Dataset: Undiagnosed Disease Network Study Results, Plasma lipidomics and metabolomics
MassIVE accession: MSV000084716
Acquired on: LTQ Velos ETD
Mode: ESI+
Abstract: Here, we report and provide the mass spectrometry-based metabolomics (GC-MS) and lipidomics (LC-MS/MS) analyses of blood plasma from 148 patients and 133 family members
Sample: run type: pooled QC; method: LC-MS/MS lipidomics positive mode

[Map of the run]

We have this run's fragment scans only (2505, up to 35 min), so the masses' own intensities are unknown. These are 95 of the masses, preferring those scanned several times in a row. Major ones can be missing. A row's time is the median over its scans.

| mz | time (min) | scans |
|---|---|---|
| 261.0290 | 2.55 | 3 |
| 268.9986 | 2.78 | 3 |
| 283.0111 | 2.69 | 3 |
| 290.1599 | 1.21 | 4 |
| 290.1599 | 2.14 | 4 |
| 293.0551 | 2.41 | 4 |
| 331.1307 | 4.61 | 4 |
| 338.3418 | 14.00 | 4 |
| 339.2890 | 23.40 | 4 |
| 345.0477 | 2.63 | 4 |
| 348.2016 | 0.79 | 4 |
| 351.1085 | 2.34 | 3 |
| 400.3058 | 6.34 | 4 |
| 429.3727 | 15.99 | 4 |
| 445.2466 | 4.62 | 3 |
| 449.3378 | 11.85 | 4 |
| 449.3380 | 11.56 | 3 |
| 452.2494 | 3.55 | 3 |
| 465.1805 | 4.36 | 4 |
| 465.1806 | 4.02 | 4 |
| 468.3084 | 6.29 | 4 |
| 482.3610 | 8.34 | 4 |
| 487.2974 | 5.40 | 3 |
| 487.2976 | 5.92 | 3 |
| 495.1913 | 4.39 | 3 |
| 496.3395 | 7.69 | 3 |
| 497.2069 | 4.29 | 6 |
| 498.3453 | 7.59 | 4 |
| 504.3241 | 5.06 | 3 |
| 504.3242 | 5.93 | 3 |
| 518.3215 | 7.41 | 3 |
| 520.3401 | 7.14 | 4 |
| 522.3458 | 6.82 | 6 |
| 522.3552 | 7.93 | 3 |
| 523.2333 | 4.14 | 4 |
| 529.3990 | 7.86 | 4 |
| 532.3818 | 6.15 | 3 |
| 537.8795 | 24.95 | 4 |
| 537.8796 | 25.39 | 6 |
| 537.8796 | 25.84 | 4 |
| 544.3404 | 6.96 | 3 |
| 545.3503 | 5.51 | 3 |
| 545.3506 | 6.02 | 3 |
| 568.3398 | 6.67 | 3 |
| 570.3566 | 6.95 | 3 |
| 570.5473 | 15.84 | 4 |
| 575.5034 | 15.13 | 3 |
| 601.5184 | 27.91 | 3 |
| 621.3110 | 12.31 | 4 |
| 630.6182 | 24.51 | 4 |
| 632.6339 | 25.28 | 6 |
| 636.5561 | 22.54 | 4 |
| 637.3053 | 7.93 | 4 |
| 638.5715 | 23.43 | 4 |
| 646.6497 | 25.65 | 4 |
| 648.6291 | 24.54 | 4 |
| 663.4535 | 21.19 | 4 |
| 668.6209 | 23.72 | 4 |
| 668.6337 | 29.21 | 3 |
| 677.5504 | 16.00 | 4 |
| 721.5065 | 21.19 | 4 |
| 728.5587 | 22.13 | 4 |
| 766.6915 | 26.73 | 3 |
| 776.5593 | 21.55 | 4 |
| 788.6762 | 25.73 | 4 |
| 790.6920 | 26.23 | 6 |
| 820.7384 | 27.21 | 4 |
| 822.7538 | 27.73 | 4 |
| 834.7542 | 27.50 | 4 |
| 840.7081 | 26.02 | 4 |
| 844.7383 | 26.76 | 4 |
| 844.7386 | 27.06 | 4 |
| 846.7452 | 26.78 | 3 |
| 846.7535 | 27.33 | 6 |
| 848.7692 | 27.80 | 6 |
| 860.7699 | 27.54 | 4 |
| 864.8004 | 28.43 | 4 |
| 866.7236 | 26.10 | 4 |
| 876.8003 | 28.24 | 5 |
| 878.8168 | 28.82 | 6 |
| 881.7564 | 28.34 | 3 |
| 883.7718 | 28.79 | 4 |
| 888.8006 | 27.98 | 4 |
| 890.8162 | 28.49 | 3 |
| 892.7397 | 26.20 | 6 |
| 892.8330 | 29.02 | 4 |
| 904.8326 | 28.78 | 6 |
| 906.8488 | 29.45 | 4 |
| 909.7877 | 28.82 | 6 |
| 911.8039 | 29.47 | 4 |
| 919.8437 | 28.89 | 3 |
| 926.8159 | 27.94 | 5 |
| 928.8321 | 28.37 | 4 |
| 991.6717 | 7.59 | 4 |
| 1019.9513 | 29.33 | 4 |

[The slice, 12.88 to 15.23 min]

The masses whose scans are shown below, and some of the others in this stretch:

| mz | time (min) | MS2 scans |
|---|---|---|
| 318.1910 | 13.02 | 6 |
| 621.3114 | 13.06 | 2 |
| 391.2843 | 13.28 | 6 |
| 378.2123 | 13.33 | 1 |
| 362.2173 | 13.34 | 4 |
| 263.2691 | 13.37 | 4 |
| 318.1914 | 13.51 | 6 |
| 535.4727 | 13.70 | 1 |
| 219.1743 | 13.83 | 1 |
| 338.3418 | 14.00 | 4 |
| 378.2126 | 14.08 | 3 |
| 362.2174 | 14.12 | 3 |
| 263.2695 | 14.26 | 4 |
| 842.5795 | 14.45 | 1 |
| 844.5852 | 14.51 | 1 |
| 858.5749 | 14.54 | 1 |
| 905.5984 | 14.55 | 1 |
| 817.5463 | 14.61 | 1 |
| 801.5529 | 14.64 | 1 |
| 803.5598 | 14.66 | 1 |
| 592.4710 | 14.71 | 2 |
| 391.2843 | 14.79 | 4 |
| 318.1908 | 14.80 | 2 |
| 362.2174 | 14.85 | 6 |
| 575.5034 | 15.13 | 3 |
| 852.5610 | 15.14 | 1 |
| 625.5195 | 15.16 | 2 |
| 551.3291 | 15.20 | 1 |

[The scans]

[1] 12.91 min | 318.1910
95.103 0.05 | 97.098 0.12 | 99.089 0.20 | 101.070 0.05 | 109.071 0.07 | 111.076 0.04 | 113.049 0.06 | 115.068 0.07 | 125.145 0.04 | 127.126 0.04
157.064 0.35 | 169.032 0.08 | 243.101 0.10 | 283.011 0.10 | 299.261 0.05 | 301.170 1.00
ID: Composition C15H28NO6+; not identified further. This scan alone may not settle the call. Much of the strong signal is not assigned to this ion.

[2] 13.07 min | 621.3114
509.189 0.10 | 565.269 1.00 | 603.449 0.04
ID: Ion formula probably C33H51O7P2+. This scan alone may not settle the call.

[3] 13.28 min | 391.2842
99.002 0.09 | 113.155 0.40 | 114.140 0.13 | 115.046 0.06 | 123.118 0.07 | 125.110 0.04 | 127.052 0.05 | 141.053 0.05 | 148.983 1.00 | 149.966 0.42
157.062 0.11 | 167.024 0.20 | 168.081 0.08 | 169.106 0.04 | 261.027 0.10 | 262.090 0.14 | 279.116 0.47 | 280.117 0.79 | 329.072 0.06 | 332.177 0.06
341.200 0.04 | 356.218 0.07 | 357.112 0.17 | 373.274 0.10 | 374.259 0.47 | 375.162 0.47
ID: Ion formula probably C24H39O4+. This scan alone may not settle the call. Much of the strong signal is not assigned to this ion.

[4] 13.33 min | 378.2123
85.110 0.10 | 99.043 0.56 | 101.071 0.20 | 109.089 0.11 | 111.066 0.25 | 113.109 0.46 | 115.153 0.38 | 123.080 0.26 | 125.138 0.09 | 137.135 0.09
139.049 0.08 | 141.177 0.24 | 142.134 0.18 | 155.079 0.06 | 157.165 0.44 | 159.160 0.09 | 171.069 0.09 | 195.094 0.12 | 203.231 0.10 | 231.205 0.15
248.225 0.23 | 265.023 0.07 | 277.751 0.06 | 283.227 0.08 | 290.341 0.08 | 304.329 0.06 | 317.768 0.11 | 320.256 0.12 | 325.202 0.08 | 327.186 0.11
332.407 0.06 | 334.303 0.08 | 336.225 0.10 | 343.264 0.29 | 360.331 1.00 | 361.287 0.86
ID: Ion formula probably C17H32NO8+. This scan alone may not settle the call.

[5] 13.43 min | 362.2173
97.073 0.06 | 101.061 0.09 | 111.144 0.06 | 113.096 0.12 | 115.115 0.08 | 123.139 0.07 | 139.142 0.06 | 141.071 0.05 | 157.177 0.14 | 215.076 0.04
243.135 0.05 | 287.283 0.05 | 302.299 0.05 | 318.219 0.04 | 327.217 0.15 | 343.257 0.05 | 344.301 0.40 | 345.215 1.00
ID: Composition C17H32NO7+; not identified further. This scan alone may not settle the call. Confidence 0.95.
Fragment ions: 141.071 C11H9+ | 113.096 C7H13O+

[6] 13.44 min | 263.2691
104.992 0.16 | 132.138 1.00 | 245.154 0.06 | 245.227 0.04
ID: Ion formula probably C14H35N2O2+. Confidence 0.74.
Fragment ions: 132.138 C7H18NO+ (loss of C7H17NO)

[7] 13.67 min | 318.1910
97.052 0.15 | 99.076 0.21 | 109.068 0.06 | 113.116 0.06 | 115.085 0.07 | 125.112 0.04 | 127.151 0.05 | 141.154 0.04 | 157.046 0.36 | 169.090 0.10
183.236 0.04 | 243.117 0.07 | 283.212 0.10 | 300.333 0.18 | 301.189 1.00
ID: Composition C15H28NO6+; not identified further. This scan alone may not settle the call. Confidence 0.97.

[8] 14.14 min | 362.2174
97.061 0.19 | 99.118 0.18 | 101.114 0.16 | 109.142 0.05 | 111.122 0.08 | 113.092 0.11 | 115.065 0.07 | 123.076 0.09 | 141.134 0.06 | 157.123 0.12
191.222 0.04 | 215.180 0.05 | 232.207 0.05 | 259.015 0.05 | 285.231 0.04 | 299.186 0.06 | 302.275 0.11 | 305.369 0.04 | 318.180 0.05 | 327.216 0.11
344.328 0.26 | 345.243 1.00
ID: Composition C17H32NO7+; not identified further. This scan alone may not settle the call.

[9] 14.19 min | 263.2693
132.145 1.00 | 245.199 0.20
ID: Ion formula probably C14H35N2O2+. This scan alone may not settle the call. Much of the strong signal is not assigned to this ion.

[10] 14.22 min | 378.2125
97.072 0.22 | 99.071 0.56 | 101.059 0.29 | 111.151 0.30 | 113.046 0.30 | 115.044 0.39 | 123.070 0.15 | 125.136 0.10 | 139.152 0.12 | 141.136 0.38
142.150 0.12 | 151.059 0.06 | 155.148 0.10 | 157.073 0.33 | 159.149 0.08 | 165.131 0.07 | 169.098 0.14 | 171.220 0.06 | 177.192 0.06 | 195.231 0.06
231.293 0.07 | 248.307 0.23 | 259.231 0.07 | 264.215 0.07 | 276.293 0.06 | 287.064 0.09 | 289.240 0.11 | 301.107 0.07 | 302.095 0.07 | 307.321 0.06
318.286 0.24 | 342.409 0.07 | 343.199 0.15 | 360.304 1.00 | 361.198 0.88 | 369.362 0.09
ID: Small ions: 169.098 C8H13N2O2+, 159.149 C8H19N2O+, 101.059 C5H9O2+. No formula scored well. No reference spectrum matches.

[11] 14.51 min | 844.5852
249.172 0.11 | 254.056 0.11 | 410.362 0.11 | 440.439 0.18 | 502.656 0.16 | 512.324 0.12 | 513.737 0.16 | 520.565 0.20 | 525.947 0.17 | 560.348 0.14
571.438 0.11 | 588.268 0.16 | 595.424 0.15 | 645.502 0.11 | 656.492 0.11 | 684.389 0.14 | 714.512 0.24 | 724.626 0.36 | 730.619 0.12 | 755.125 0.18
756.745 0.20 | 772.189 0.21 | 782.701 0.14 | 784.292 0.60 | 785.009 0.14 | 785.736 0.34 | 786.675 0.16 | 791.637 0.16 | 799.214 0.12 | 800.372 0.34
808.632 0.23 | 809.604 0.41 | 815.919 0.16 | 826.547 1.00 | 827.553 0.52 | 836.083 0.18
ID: Ion formula probably C49H83NO8P+. This scan alone may not settle the call.

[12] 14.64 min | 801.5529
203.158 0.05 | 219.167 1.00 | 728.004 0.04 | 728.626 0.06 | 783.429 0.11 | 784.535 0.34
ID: Ion formula probably C48H73N4O6+. This scan alone may not settle the call. Much of the strong signal is not assigned to this ion.

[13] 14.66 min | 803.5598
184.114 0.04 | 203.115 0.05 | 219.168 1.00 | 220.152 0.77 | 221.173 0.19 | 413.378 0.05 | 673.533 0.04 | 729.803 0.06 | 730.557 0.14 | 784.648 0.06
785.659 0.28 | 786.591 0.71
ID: Ion formula probably C48H73N4O6+. The selected precursor is its M+2 isotope peak.

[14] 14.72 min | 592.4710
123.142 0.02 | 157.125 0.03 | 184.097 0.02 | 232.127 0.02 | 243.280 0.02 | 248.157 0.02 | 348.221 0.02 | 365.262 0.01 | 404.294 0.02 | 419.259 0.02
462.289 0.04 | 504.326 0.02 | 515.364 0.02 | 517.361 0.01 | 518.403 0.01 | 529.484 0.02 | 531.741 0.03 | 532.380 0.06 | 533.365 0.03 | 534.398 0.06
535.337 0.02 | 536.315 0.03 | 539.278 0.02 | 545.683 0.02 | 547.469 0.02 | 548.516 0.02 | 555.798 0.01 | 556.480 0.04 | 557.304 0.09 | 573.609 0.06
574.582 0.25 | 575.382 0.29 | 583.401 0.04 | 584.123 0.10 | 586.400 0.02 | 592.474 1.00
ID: Composition C32H67NO6P+; not identified further. This scan alone may not settle the call.

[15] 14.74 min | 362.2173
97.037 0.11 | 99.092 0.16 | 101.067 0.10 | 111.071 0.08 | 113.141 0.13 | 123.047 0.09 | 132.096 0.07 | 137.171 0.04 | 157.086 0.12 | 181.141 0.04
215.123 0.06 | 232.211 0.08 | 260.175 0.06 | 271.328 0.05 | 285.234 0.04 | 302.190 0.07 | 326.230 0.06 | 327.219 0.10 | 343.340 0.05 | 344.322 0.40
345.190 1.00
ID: Likely formula C17H28O7 ([M+NH4]+, ion C17H32NO7+). This scan alone may not settle the call. Confidence 0.75.
Fragment ions: 345.190 C17H29O7+ (loss of NH3) | 157.086 C8H13O3+

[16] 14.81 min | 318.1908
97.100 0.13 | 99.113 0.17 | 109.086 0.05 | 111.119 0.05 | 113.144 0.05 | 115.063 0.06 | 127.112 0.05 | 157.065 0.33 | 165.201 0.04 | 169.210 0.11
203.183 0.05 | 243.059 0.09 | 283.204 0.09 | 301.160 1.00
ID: Composition C15H28NO6+; not identified further. This scan alone may not settle the call.

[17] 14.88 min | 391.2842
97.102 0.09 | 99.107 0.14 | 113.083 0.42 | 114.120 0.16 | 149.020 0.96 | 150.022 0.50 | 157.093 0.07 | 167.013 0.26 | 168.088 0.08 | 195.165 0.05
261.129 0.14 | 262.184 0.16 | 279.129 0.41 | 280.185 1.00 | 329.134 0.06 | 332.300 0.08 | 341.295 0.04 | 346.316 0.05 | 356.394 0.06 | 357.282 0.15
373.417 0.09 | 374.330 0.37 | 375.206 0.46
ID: Likely formula C24H38O4 ([M+H]+, ion C24H39O4+). Much of the strong signal is not assigned to this ion.

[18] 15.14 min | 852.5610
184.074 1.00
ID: Ion formula probably C43H83NO13P+. Confidence 0.84. Class: Glycerophospholipids. Another ion of the same compound would help confirm this.
Fragment ions: 184.074 C5H15NO4P+

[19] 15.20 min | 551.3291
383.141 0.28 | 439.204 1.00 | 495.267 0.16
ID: Tentatively bis(2,4-ditert-butylphenyl) phenyl phosphate, CC(C)(C)c1ccc(OP(=O)(Oc2ccccc2)Oc2ccc(C(C)(C)C)cc2C(C)(C)C)c(C(C)(C)C)c1 (C34H47O4P, [M+H]+). Confidence 0.55. Class: Organic phosphoric acids and derivatives.
Fragment ions: 495.267 C30H40O4P+ (loss of C4H8) | 439.204 C26H32O4P+ (loss of C8H16) | 383.141 C22H24O4P+ (loss of C12H24)
Candidates for C34H47O4P [M+H]+, with the chance of each: bis(2,4-ditert-butylphenyl) phenyl phosphate, CC(C)(C)c1ccc(OP(=O)(Oc2ccccc2)Oc2ccc(C(C)(C)C)cc2C(C)(C)C)c(C(C)(C)C)c1: 55% | none of these: 45%

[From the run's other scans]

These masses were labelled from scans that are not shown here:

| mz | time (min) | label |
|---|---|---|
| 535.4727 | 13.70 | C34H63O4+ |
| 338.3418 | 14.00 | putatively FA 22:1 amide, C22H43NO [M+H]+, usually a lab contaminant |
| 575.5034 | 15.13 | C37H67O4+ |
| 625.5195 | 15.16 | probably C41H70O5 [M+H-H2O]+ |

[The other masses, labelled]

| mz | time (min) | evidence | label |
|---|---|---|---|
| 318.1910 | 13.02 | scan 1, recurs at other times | probably C15H28NO6+ (the spectrum may be mixed) (perhaps background, or a peak's tail) |
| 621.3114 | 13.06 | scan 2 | tentatively C33H51O7P2+ |
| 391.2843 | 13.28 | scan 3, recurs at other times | tentatively C24H39O4+ (the spectrum may be mixed) (perhaps background, or a peak's tail) |
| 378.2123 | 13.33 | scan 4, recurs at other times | tentatively C17H32NO8+ (perhaps background, or a peak's tail) |
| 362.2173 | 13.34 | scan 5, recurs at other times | probably C17H32NO7+ (perhaps background, or a peak's tail) |
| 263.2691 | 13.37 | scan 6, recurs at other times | tentatively C14H35N2O2+ (perhaps background, or a peak's tail) |
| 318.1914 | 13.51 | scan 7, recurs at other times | probably C15H28NO6+ (perhaps background, or a peak's tail) |
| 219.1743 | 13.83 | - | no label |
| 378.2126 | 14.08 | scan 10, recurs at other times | no label (perhaps background, or a peak's tail) |
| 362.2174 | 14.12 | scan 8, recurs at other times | probably C17H32NO7+ (perhaps background, or a peak's tail) |
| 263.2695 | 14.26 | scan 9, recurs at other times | tentatively C14H35N2O2+ (the spectrum may be mixed) (perhaps background, or a peak's tail) |
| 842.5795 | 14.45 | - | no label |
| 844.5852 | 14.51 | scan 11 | tentatively C49H83NO8P+ |
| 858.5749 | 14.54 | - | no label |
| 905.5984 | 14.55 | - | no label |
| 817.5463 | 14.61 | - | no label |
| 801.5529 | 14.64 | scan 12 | tentatively C48H73N4O6+ (the spectrum may be mixed) |
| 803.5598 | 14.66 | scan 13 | perhaps an isotope peak of C48H73N4O6+ |
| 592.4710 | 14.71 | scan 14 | probably C32H67NO6P+ |
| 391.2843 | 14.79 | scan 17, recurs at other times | probably C24H38O4 [M+H]+ (the spectrum may be mixed) (perhaps background, or a peak's tail) |
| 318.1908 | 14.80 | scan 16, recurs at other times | probably C15H28NO6+ (perhaps background, or a peak's tail) |
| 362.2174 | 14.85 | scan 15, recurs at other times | probably C17H28O7 [M+NH4]+ (perhaps background, or a peak's tail) |
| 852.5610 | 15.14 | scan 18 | tentatively C43H83NO13P+ |
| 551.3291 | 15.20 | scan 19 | tentatively bis(2,4-ditert-butylphenyl) phenyl phosphate, C34H47O4P [M+H]+, usually a lab contaminant |